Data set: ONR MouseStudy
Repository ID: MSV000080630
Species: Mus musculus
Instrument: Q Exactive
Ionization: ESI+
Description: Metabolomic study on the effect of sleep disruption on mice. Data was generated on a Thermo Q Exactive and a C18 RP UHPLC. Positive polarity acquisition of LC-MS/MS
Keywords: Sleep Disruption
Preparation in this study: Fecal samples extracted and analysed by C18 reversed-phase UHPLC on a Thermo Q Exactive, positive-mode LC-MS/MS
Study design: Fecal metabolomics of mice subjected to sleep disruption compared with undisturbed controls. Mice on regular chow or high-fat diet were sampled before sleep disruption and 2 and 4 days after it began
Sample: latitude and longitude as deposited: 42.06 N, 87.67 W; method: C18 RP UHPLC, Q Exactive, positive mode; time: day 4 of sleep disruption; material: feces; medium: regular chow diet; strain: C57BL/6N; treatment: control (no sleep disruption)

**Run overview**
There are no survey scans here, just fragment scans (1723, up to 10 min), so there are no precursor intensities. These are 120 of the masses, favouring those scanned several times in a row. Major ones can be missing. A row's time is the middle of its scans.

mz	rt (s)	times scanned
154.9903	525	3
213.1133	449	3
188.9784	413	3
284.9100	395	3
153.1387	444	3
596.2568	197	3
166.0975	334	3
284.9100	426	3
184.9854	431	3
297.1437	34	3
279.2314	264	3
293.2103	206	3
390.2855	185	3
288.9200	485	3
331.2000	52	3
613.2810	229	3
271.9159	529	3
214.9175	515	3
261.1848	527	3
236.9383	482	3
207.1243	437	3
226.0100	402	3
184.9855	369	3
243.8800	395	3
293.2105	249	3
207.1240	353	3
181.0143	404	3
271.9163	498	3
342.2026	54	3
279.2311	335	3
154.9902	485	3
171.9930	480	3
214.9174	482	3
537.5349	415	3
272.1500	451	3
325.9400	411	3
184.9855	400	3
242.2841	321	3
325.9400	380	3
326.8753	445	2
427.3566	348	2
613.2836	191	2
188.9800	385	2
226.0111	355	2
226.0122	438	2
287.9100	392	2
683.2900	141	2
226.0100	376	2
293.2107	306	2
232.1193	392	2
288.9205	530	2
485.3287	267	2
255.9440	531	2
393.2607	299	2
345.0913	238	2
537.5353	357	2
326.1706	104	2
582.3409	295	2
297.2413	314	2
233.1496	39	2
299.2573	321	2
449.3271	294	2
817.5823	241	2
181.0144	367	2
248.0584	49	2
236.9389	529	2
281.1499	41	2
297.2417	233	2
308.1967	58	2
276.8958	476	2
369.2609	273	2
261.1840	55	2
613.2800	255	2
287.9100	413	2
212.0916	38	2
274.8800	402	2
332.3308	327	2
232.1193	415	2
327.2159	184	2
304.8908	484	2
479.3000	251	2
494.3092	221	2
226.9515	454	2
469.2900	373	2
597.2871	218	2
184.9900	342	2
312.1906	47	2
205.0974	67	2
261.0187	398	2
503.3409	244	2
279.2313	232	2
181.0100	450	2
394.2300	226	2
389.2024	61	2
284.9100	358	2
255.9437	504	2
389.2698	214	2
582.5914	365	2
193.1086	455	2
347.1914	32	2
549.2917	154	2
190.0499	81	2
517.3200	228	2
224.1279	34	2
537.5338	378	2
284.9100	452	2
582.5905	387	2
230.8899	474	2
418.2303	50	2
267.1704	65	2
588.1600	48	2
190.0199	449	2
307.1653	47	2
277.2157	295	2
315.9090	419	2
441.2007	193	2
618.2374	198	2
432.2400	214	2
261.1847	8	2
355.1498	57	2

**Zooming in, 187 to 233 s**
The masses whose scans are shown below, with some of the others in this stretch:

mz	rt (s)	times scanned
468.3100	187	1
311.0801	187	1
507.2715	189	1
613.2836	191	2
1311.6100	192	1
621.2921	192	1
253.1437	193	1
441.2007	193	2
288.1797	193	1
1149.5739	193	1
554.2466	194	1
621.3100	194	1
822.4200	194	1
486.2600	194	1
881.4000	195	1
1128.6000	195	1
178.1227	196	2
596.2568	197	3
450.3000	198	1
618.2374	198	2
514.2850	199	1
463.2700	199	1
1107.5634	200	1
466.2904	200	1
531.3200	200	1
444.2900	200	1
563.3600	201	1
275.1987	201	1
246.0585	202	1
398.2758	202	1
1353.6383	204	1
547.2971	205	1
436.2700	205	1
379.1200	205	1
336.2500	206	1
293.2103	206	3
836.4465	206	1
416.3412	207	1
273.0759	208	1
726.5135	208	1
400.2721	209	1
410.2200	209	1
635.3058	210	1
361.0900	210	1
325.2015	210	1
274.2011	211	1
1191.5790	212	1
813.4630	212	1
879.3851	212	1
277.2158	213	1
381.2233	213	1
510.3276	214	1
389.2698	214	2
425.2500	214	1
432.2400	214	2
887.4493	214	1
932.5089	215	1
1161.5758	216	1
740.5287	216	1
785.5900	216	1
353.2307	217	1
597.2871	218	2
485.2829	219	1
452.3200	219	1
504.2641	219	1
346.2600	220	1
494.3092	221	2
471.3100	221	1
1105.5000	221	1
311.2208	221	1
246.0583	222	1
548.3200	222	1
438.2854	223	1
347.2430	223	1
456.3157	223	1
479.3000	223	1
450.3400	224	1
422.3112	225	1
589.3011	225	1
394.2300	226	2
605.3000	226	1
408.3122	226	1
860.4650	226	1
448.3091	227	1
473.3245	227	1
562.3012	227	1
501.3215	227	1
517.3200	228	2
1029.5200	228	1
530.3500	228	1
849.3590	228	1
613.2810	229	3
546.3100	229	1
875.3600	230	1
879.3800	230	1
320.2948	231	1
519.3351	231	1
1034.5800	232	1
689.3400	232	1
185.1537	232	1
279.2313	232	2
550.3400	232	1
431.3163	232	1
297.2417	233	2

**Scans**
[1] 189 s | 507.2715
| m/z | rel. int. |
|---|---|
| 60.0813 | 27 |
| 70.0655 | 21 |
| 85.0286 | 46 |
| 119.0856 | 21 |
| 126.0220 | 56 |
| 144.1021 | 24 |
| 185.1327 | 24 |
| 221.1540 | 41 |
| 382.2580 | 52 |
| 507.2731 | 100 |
C23H43N2O8S+; most likely C23H42N2O8S as [M+H]+. No structure assigned. Confidence 0.76.
Ranked candidates for C23H42N2O8S [M+H]+:
C[N+](C)(C)CC(CC(=O)[O-])OC(=O)CCCCCCCC=CCCCC(=O)NCCS(=O)(=O)O (in silico) (0.11)
something else (0.89)
Peak assignments:
60.0813 C3H10N+
70.0655 C4H8N+
85.0286 C4H5O2+
119.0856 C9H11+
126.0220 C2H8NO3S+
144.1021 C7H14NO2+
185.1327 C14H17+
221.1540 C14H21O2+
382.2580 C21H36NO5+
507.2731 precursor

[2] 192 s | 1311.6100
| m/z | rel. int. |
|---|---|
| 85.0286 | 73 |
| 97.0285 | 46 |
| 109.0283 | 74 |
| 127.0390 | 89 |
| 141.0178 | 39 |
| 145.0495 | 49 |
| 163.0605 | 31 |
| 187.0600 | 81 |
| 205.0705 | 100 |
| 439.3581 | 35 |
C61H99O30+; most likely C61H98O30 as [M+H]+. No structure assigned. Confidence 0.90.
Peak assignments:
85.0286 C4H5O2+
97.0285 C5H5O2+
109.0283 C6H5O2+
127.0390 C6H7O3+
141.0178 C6H5O4+
145.0495 C6H9O4+
163.0605 C6H11O5+
187.0600 C8H11O5+
205.0705 C8H13O6+
439.3581 C30H47O2+

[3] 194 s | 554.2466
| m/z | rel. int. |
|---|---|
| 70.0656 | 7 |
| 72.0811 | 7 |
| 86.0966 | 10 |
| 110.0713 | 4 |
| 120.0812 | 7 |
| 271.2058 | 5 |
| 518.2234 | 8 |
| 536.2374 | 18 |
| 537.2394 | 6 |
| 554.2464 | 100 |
Mass differences fit H2O to 536.2374, 2 H2O to 518.2234. By mass alone: 120.0812 C8H10N+, 86.0966 C5H12N+, 72.0811 C4H10N+, 70.0656 C4H8N+. Commonly read as 120.0812 (phenylalanine immonium), 70.0656 (proline immonium), though other structures fit. Tentative formulas, best first: C27H37N3NaO8+, score 0.27.

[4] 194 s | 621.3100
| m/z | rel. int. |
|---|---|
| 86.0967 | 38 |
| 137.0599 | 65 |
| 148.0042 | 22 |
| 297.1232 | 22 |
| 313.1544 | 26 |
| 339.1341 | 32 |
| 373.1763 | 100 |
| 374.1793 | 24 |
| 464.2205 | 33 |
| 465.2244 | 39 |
By mass alone: 86.0967 C5H12N+. Commonly read as 86.0967 (leucine or isoleucine immonium), though other structures fit.

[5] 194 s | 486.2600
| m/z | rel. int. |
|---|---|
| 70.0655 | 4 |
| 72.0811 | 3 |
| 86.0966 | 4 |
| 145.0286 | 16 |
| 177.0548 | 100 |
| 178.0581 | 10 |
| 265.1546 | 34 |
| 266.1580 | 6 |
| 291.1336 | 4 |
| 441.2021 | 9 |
Tentative formulas, best first: C26H36N3O6+, score 0.08.

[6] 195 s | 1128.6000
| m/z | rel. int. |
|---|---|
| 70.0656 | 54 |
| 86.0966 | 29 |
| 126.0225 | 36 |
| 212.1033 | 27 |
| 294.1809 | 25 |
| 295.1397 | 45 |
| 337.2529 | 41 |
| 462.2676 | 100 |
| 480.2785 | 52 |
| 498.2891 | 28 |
By mass alone: 86.0966 C5H12N+, 70.0656 C4H8N+. Commonly read as 86.0966 (leucine or isoleucine immonium), 70.0656 (proline immonium), though other structures fit.

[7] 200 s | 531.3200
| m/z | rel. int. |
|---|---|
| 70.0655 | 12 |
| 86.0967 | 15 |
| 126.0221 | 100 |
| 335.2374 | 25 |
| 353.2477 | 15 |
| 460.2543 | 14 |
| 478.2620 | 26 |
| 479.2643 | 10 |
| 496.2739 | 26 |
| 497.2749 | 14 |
By mass alone: 86.0967 C5H12N+, 70.0655 C4H8N+.

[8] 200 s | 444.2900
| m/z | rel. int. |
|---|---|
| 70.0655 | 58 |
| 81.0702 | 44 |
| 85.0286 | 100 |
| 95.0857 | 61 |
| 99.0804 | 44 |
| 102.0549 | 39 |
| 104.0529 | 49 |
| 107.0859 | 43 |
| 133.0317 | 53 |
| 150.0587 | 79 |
By mass alone: 107.0859 C8H11+, 102.0549 C4H8NO2+, 95.0857 C7H11+, 85.0286 C4H5O2+, 81.0702 C6H9+, 70.0655 C4H8N+. Commonly read as 70.0655 (proline immonium), though other structures fit.

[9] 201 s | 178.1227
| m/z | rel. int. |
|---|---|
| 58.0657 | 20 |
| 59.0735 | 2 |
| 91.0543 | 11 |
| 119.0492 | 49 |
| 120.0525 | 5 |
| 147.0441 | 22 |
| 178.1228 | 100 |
C11H16NO+; most likely C11H16NO as [M]+. No structure assigned. Confidence 0.73.
Ranked candidates for C11H16NO [M]+:
(2-formylphenyl)methyl-trimethylazanium, C[N+](C)(C)Cc1ccccc1C=O (0.31)
trimethyl(phenacyl)azanium, C[N+](C)(C)CC(=O)c1ccccc1 (0.18)
(3-formylphenyl)methyl-trimethylazanium, C[N+](C)(C)Cc1cccc(C=O)c1 (0.11)
something else (0.40)
Peak assignments:
58.0657 C3H8N+
91.0543 C7H7+ (C4H9NO lost)
119.0492 C8H7O+ (C3H9N lost)
178.1228 precursor

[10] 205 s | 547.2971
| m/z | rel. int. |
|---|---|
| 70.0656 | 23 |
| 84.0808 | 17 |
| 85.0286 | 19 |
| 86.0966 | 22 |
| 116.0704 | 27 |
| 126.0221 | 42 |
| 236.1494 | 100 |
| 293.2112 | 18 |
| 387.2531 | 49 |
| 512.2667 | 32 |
By mass alone: 116.0704 C5H10NO2+, 86.0966 C5H12N+, 85.0286 C4H5O2+, 84.0808 C5H10N+, 70.0656 C4H8N+. Commonly read as 86.0966 (leucine or isoleucine immonium), 84.0808 (lysine or pipecolate immonium), 70.0656 (proline immonium), though other structures fit.

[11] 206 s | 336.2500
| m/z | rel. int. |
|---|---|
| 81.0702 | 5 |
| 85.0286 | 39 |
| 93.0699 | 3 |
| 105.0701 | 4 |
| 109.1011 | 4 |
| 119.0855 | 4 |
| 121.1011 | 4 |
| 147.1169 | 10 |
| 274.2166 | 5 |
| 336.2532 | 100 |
Ion formula probably C20H34NO3+. Confidence 0.76.
Peak assignments:
81.0702 C6H9+
85.0286 C4H5O2+
93.0699 C7H9+
105.0701 C8H9+
109.1011 C8H13+
119.0855 C9H11+
121.1011 C9H13+
147.1169 C11H15+
274.2166 C18H28NO+ (C2H6O2 lost)
336.2532 precursor

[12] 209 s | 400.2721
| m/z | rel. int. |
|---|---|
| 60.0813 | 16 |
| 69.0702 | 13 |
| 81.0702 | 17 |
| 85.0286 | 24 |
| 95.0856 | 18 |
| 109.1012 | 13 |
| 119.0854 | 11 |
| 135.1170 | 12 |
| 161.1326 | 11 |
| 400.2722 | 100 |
C21H38NO6+; most likely C21H37NO6 as [M+H]+. No structure assigned. Confidence 0.86.
Peak assignments:
60.0813 C3H10N+
69.0702 C5H9+
81.0702 C6H9+
85.0286 C4H5O2+
95.0856 C7H11+
109.1012 C8H13+
119.0854 C9H11+
135.1170 C10H15+
161.1326 C12H17+
400.2722 precursor

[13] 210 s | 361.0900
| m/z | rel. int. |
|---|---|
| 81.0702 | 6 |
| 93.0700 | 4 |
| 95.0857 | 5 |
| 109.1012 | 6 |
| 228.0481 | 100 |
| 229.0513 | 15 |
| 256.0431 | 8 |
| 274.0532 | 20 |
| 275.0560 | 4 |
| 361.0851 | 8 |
By mass alone: 109.1012 C8H13+, 95.0857 C7H11+, 81.0702 C6H9+. Tentative formulas, best first: C18H16F2N2O2P+, score 0.68. The first would be C18H15F2N2O2P as [M+H]+.

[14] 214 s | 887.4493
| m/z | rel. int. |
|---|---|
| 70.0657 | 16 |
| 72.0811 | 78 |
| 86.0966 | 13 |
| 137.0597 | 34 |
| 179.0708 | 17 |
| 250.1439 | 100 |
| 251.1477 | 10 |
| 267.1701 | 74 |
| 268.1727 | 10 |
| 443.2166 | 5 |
By mass alone: 86.0966 C5H12N+, 72.0811 C4H10N+, 70.0657 C4H8N+. Commonly read as 70.0657 (proline immonium), though other structures fit.

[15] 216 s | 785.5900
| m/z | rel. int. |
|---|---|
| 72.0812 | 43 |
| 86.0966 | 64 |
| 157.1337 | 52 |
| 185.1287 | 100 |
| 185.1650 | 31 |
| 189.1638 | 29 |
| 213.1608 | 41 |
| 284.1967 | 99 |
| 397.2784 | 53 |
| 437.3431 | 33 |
By mass alone: 86.0966 C5H12N+, 72.0812 C4H10N+. Commonly read as 86.0966 (leucine or isoleucine immonium), though other structures fit.

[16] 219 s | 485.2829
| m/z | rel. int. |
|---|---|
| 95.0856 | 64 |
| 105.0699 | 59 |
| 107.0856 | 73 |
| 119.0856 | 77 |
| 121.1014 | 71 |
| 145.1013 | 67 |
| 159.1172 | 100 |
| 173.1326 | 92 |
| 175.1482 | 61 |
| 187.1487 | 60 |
By mass alone: 173.1326 C13H17+, 159.1172 C12H15+, 145.1013 C11H13+, 121.1014 C9H13+, 119.0856 C9H11+, 107.0856 C8H11+, 105.0699 C8H9+, 95.0856 C7H11+. Tentative formulas, best first: C28H41N2O3S+, score 0.08.

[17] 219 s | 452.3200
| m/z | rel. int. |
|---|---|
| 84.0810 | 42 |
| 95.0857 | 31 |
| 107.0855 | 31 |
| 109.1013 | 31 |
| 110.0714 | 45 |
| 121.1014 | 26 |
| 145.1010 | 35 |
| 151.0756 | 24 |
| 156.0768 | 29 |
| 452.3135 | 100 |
Tentative formulas, best first: C26H46NO3S+, score 0.59; C22H46NO8+, score 0.30. The first would be C26H45NO3S as [M+H]+. Assuming C26H46NO3S+: fragment formulas: 151.0756 C9H11O2+, 145.1010 C11H13+, 121.1014 C9H13+, 109.1013 C8H13+, 107.0855 C8H11+, 95.0857 C7H11+, 84.0810 C5H10N+.

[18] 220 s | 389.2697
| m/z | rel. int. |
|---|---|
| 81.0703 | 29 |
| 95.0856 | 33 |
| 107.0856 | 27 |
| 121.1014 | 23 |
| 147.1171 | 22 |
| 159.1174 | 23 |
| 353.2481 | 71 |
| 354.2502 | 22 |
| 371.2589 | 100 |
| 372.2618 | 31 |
Mass differences fit H2O to 371.2589, 2 H2O to 353.2481. By mass alone: 159.1174 C12H15+, 147.1171 C11H15+, 121.1014 C9H13+, 107.0856 C8H11+, 95.0856 C7H11+, 81.0703 C6H9+.

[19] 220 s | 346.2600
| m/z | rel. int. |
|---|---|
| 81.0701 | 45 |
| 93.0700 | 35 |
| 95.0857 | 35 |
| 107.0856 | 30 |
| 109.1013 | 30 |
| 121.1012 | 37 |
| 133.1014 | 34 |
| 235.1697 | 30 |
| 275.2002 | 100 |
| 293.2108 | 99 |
A weak lead: FA 18:2;O3, C18H32O5, [M+NH4]+. Confidence 0.68.
Peak assignments:
81.0701 C6H9+
93.0700 C7H9+
95.0857 C7H11+
107.0856 C8H11+
109.1013 C8H13+
121.1012 C9H13+
133.1014 C10H13+
235.1697 C15H23O2+
275.2002 C18H27O2+
293.2108 C18H29O3+ (2 H2O + NH3 lost)

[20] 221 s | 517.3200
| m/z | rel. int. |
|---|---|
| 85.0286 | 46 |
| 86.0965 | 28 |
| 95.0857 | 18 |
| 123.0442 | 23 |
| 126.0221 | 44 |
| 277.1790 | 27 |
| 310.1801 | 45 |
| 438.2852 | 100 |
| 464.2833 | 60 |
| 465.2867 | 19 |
By mass alone: 95.0857 C7H11+, 86.0965 C5H12N+, 85.0286 C4H5O2+. Commonly read as 86.0965 (leucine or isoleucine immonium), though other structures fit.

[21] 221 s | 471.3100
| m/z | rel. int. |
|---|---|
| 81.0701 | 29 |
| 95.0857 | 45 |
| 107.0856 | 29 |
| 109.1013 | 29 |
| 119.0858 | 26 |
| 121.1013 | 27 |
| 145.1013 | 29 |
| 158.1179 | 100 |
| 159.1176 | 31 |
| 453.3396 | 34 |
By mass alone: 159.1176 C12H15+, 145.1013 C11H13+, 121.1013 C9H13+, 119.0858 C9H11+, 109.1013 C8H13+, 107.0856 C8H11+, 95.0857 C7H11+, 81.0701 C6H9+.

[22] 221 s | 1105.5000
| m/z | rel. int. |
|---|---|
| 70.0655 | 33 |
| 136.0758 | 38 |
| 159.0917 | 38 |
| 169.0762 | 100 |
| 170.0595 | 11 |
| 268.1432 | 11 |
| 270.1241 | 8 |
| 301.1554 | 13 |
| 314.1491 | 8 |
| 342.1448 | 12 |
By mass alone: 159.0917 C10H11N2+, 70.0655 C4H8N+. Commonly read as 159.0917 (tryptophan immonium), 70.0655 (proline immonium), though other structures fit.

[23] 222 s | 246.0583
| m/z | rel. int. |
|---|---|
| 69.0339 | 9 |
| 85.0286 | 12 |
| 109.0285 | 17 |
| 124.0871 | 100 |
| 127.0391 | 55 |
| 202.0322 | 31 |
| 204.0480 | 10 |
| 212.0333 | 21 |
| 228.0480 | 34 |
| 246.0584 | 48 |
C13H12NO2S+; most likely C13H11NO2S as [M+H]+. No structure assigned.

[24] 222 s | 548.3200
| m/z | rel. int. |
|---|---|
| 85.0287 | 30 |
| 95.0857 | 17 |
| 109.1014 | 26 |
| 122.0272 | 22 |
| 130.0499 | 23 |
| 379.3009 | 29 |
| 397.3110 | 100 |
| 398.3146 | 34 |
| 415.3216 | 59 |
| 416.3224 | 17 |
Ion formula probably C27H50NO8S+. Confidence 0.86. Likely class: Steroids and steroid derivatives. A better scan would help confirm this.
Peak assignments:
85.0287 C4H5O2+
95.0857 C7H11+
109.1014 C8H13+
379.3009 C24H43OS+
397.3110 C24H45O2S+
415.3216 C24H47O3S+

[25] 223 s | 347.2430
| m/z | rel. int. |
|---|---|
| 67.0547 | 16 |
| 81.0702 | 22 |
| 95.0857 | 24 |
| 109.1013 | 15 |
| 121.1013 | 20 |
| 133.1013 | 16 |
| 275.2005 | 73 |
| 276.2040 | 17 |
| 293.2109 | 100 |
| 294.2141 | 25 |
C18H35O6+; most likely C18H34O6 as [M+H]+. No structure assigned. Confidence 1.00.
Peak assignments:
67.0547 C5H7+
81.0702 C6H9+
95.0857 C7H11+
109.1013 C8H13+
121.1013 C9H13+
133.1013 C10H13+
275.2005 C18H27O2+
293.2109 C18H29O3+ (3 H2O lost)

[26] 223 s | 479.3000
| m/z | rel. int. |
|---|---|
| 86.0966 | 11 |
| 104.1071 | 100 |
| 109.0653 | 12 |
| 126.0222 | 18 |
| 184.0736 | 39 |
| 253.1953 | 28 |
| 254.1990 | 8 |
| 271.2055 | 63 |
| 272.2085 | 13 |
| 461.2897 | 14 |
Mass differences fit H2O to 461.2897. By mass alone: 104.1071 C5H14NO+, 86.0966 C5H12N+. Commonly read as 104.1071 (choline), though other structures fit. Tentative formulas, best first: C28H39N4O3+, score 0.28.

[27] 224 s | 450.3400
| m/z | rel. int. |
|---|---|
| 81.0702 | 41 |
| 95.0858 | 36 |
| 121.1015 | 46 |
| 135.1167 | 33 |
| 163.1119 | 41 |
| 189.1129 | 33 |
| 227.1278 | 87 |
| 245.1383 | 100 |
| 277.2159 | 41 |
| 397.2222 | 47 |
By mass alone: 135.1167 C10H15+, 121.1015 C9H13+, 95.0858 C7H11+, 81.0702 C6H9+.

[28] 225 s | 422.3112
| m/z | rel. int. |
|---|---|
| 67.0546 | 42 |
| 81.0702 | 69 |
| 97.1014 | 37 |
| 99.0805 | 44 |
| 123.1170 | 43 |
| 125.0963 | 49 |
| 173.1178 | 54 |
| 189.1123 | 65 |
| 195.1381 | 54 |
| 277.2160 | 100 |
Likely the lipid MG 18:1;O3 (C21H40O7, [M+NH4]+). Confidence 0.84.
Peak assignments:
67.0546 C5H7+
81.0702 C6H9+
97.1014 C7H13+
99.0805 C6H11O+
123.1170 C9H15+
125.0963 C8H13O+
173.1178 C9H17O3+
189.1123 C9H17O4+
195.1381 C12H19O2+
277.2160 C18H29O2+

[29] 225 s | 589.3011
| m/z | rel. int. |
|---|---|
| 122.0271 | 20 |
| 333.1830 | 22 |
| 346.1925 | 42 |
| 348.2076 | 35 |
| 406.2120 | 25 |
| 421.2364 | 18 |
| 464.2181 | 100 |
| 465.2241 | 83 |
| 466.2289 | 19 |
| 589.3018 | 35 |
C33H41N4O6+; most likely C33H40N4O6 as [M+H]+. No structure assigned. Confidence 0.81. Likely class: Tetrapyrroles and derivatives.
Ranked candidates for C33H40N4O6 [M+H]+:
CC=C1C(=CC2=NC(=Cc3[nH]c(CC4NC(=O)C(CC)=C4C)c(C)c3CCC(=O)O)C(CCC(=O)O)=C2C)NC(=O)C1C (in silico) (0.10)
something else (0.90)
Peak assignments:
346.1925 C22H24N3O+
348.2076 C22H26N3O+
406.2120 C24H28N3O3+
464.2181 C26H30N3O5+
465.2241 C28H33O6+
589.3018 precursor

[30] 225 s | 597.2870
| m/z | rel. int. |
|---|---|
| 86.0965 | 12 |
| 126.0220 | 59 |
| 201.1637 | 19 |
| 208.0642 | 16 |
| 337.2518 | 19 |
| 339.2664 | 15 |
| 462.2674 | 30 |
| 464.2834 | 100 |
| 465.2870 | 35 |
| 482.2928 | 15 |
[M+NH4]+ of C26H45NO9S2; a weak lead is Taurochenodeoxycholic acid 3-sulfate, CC(CCC(=O)NCCS(=O)(=O)O)C1CCC2C3C(O)CC4CC(OS(=O)(=O)O)CCC4(C)C3CCC12C or something close to it. Confidence 0.57.
Ranked candidates for C26H45NO9S2 [M+NH4]+:
Taurochenodeoxycholic acid 3-sulfate, CC(CCC(=O)NCCS(=O)(=O)O)C1CCC2C3C(O)CC4CC(OS(=O)(=O)O)CCC4(C)C3CCC12C (0.17)
Taurochenodeoxycholic acid 7-sulfate, CC(CCC(=O)NCCS(=O)(=O)O)C1CCC2C3C(OS(=O)(=O)O)CC4CC(O)CCC4(C)C3CCC12C (0.04)
something else (0.79)
Peak assignments:
86.0965 C5H12N+
126.0220 C2H8NO3S+
201.1637 C15H21+
208.0642 C7H14NO4S+

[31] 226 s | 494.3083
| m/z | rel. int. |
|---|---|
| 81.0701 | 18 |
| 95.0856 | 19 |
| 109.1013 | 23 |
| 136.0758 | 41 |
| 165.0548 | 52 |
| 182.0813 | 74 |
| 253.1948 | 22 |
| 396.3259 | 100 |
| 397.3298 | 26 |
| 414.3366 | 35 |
C27H44NO7+; most likely C27H43NO7 as [M+H]+. No structure assigned. A better scan would help confirm this. Confidence 0.75.
Peak assignments:
81.0701 C6H9+
95.0856 C7H11+
109.1013 C8H13+
136.0758 C8H10NO+
165.0548 C9H9O3+
182.0813 C9H12NO3+
253.1948 C19H25+

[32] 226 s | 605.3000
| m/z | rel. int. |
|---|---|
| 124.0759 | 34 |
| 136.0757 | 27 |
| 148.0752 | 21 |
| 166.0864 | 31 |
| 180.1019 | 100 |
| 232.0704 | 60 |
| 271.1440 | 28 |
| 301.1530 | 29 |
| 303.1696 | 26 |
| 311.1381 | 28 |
Ion formula probably C33H41N4O7+. Confidence 0.53.
Peak assignments:
124.0759 C7H10NO+
136.0757 C8H10NO+
148.0752 C9H10NO+
166.0864 C9H12NO2+
180.1019 C10H14NO2+
232.0704 C11H10N3O3+
271.1440 C16H19N2O2+
303.1696 C17H23N2O3+
311.1381 C18H19N2O3+

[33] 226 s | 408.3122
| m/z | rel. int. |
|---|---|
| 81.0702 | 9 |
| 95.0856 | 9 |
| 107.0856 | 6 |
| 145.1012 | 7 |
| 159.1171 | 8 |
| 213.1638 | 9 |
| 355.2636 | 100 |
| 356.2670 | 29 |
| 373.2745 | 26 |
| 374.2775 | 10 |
[M+NH4]+ of C24H38O4; a weak lead is 7alpha-hydroxy-3-oxo-5beta-cholan-24-oate, CC(CCC(=O)O)C1CCC2C3C(O)CC4CC(=O)CCC4(C)C3CCC12C or something close to it. Confidence 0.68. Likely class: Steroids and steroid derivatives.
Peak assignments:
81.0702 C6H9+
95.0856 C7H11+
107.0856 C8H11+
145.1012 C11H13+
159.1171 C12H15+
213.1638 C16H21+
355.2636 C24H35O2+ (2 H2O + NH3 lost)
373.2745 C24H37O3+ (H2O + NH3 lost)

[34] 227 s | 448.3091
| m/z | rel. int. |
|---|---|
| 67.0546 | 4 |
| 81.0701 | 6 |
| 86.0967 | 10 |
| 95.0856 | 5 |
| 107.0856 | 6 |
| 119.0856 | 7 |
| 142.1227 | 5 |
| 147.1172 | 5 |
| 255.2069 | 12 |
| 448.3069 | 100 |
Ion formula probably C26H42NO5+. This spectrum alone may not be enough to confirm it. Confidence 0.56.
Peak assignments:
67.0546 C5H7+
81.0701 C6H9+
86.0967 C5H12N+
95.0856 C7H11+
107.0856 C8H11+
119.0856 C9H11+
142.1227 C8H16NO+
147.1172 C11H15+
448.3069 precursor

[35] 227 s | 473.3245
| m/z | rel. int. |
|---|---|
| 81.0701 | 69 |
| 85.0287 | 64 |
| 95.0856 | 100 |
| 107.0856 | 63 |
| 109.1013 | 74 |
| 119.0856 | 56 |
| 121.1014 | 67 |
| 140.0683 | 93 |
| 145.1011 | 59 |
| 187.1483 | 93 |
By mass alone: 145.1011 C11H13+, 121.1014 C9H13+, 119.0856 C9H11+, 109.1013 C8H13+, 107.0856 C8H11+, 95.0856 C7H11+, 85.0287 C4H5O2+, 81.0701 C6H9+.

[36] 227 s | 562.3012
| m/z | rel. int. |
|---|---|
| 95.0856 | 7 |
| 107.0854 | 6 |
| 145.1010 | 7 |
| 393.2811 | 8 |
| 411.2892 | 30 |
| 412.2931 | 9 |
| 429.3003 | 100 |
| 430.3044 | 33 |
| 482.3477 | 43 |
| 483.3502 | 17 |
Ion formula probably C27H48NO9S+. Confidence 0.81.
Peak assignments:
95.0856 C7H11+
107.0854 C8H11+
145.1010 C11H13+
393.2811 C24H41O2S+
429.3003 C24H45O4S+
482.3477 C27H48NO6+ (SO3 lost)

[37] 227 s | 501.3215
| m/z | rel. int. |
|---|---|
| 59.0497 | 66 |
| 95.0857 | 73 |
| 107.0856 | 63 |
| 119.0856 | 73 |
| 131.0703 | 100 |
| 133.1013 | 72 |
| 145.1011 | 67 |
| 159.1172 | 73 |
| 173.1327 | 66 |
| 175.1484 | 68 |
By mass alone: 173.1327 C13H17+, 159.1172 C12H15+, 145.1011 C11H13+, 133.1013 C10H13+, 119.0856 C9H11+, 107.0856 C8H11+, 95.0857 C7H11+, 59.0497 C3H7O+.

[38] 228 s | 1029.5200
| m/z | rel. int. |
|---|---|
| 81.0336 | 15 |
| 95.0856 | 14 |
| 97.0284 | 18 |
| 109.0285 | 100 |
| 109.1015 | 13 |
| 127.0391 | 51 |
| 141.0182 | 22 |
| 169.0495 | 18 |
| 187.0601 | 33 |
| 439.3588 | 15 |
By mass alone: 109.1015 C8H13+, 95.0856 C7H11+.

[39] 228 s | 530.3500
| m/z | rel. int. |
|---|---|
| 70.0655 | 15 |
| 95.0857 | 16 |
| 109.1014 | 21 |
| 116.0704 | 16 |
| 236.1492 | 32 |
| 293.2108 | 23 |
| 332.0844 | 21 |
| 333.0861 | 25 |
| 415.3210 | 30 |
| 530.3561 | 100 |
By mass alone: 116.0704 C5H10NO2+, 109.1014 C8H13+, 95.0857 C7H11+, 70.0655 C4H8N+. Commonly read as 70.0655 (proline immonium), though other structures fit.

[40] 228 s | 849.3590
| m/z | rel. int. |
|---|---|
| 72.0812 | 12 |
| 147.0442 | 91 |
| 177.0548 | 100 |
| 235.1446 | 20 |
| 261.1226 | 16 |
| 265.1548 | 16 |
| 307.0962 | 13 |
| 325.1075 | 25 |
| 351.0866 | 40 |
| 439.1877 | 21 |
By mass alone: 72.0812 C4H10N+.

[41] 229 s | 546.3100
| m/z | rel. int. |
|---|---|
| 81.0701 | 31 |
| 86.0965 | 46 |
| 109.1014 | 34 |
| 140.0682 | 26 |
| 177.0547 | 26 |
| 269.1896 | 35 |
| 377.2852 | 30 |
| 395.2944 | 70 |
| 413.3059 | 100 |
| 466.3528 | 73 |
Ion formula probably C27H48NO8S+. Confidence 0.57. Likely class: Steroids and steroid derivatives.
Peak assignments:
81.0701 C6H9+
86.0965 C5H12N+
109.1014 C8H13+
177.0547 C10H9O3+
269.1896 C19H25O+
377.2852 C24H41OS+
413.3059 C24H45O3S+
466.3528 C27H48NO5+ (SO3 lost)

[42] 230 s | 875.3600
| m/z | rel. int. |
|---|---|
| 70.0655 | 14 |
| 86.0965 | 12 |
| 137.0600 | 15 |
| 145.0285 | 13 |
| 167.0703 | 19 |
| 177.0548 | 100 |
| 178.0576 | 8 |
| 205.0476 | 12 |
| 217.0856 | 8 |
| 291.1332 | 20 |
By mass alone: 86.0965 C5H12N+, 70.0655 C4H8N+.

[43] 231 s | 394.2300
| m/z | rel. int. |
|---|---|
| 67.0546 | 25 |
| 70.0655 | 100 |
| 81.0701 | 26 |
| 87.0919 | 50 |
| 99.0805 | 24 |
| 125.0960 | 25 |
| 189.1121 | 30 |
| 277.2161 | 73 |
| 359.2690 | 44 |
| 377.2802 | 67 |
By mass alone: 87.0919 C4H11N2+, 81.0701 C6H9+, 70.0655 C4H8N+, 67.0546 C5H7+. Commonly read as 70.0655 (proline immonium), though other structures fit.

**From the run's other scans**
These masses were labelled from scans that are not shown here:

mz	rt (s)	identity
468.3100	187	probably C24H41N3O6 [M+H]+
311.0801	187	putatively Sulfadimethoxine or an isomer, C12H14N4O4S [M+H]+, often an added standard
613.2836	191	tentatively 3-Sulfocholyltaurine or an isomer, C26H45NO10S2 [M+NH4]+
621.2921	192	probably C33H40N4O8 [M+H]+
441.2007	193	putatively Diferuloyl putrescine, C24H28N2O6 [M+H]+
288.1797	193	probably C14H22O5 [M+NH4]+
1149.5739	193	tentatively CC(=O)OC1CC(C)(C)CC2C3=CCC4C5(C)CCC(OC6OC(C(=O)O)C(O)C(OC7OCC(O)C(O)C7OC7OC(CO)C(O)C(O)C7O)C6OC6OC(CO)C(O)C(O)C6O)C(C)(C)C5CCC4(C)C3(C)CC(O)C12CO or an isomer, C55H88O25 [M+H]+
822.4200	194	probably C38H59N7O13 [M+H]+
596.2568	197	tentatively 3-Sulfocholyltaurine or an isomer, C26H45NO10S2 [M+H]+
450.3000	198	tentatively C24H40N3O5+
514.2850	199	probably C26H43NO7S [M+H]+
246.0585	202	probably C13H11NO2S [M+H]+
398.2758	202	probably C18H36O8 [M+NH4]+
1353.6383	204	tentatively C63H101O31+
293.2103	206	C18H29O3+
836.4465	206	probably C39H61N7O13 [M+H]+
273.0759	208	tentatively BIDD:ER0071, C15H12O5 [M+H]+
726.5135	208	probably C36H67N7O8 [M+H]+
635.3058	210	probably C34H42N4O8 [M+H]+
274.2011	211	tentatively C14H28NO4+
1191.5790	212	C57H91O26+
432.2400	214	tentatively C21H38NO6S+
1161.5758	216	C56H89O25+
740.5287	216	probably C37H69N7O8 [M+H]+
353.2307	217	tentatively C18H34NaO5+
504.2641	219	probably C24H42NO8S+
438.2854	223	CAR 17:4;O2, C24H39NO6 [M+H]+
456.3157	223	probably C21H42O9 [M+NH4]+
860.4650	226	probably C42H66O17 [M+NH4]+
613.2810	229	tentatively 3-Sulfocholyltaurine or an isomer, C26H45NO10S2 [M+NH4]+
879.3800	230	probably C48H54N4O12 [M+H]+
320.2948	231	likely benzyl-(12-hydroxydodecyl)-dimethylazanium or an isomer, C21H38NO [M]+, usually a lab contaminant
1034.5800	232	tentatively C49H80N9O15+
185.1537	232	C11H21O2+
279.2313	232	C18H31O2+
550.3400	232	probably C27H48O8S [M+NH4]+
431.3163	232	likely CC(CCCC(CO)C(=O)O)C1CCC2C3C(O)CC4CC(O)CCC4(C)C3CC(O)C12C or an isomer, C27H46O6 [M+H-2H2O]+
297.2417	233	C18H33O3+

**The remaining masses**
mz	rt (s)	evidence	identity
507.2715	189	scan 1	probably C23H42N2O8S [M+H]+
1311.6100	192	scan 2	probably C61H98O30 [M+H]+
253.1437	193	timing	probably [M+H-H2O]+ of the molecule that gives 288.1797 (C14H22O5)
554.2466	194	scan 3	not assigned
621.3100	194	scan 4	not assigned
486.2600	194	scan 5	not assigned
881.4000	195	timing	probably [2M+H]+ of the molecule that gives 441.2007 (putatively Diferuloyl putrescine)
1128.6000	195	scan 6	not assigned
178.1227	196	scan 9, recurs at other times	probably C11H16NO [M]+ (perhaps background, or a peak's tail)
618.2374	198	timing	probably [M+Na]+ of the molecule that gives 596.2568 (tentatively 3-Sulfocholyltaurine or an isomer)
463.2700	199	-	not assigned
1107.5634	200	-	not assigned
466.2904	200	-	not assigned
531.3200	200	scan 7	not assigned
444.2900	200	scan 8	not assigned
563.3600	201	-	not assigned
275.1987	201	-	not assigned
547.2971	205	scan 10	not assigned
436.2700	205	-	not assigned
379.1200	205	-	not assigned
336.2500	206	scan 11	tentatively C20H34NO3+
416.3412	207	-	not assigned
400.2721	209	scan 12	probably C21H37NO6 [M+H]+
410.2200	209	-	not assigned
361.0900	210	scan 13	not assigned
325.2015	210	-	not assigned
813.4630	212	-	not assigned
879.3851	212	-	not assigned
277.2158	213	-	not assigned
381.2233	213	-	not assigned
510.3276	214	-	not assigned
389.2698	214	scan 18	not assigned
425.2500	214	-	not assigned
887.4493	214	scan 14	not assigned
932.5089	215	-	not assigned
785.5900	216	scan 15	not assigned
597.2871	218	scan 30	tentatively Taurochenodeoxycholic acid 3-sulfate or an isomer, C26H45NO9S2 [M+NH4]+
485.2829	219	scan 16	not assigned
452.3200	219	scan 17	not assigned
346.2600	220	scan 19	tentatively FA 18:2;O3, C18H32O5 [M+NH4]+
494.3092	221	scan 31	probably C27H43NO7 [M+H]+
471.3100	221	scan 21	not assigned
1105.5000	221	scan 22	not assigned
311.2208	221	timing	probably [M+H-H2O]+ of the molecule that gives 346.2600 (tentatively FA 18:2;O3)
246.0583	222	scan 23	probably C13H11NO2S [M+H]+
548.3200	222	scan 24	tentatively C27H50NO8S+
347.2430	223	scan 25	probably C18H34O6 [M+H]+
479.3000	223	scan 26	not assigned
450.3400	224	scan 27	not assigned
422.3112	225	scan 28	likely MG 18:1;O3, C21H40O7 [M+NH4]+
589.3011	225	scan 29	probably C33H40N4O6 [M+H]+
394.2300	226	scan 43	not assigned
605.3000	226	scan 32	tentatively C33H41N4O7+
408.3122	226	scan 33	tentatively 7alpha-hydroxy-3-oxo-5beta-cholan-24-oate or an isomer, C24H38O4 [M+NH4]+
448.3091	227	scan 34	tentatively C26H42NO5+
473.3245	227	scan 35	not assigned
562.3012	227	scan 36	tentatively C27H48NO9S+
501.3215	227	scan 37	not assigned
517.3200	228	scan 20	not assigned
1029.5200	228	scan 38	not assigned
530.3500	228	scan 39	not assigned
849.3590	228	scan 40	not assigned
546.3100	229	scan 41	tentatively C27H48NO8S+
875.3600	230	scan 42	not assigned
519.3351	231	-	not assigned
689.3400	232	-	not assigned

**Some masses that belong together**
- At 193 s, 2 masses probably come from one molecule, putatively Diferuloyl putrescine (C24H28N2O6): 441.2007 [M+H]+ and 881.4000 [2M+H]+.
- At 193 s, 2 masses probably come from one molecule, C14H22O5: 288.1797 [M+NH4]+ and 253.1437 [M+H-H2O]+.
- At 197 s, 2 masses probably come from one molecule, tentatively 3-Sulfocholyltaurine or an isomer (C26H45NO10S2): 596.2568 [M+H]+ and 618.2374 [M+Na]+.
- At 220 s, 2 masses probably come from one molecule, tentatively FA 18:2;O3 (C18H32O5): 346.2600 [M+NH4]+ and 311.2208 [M+H-H2O]+.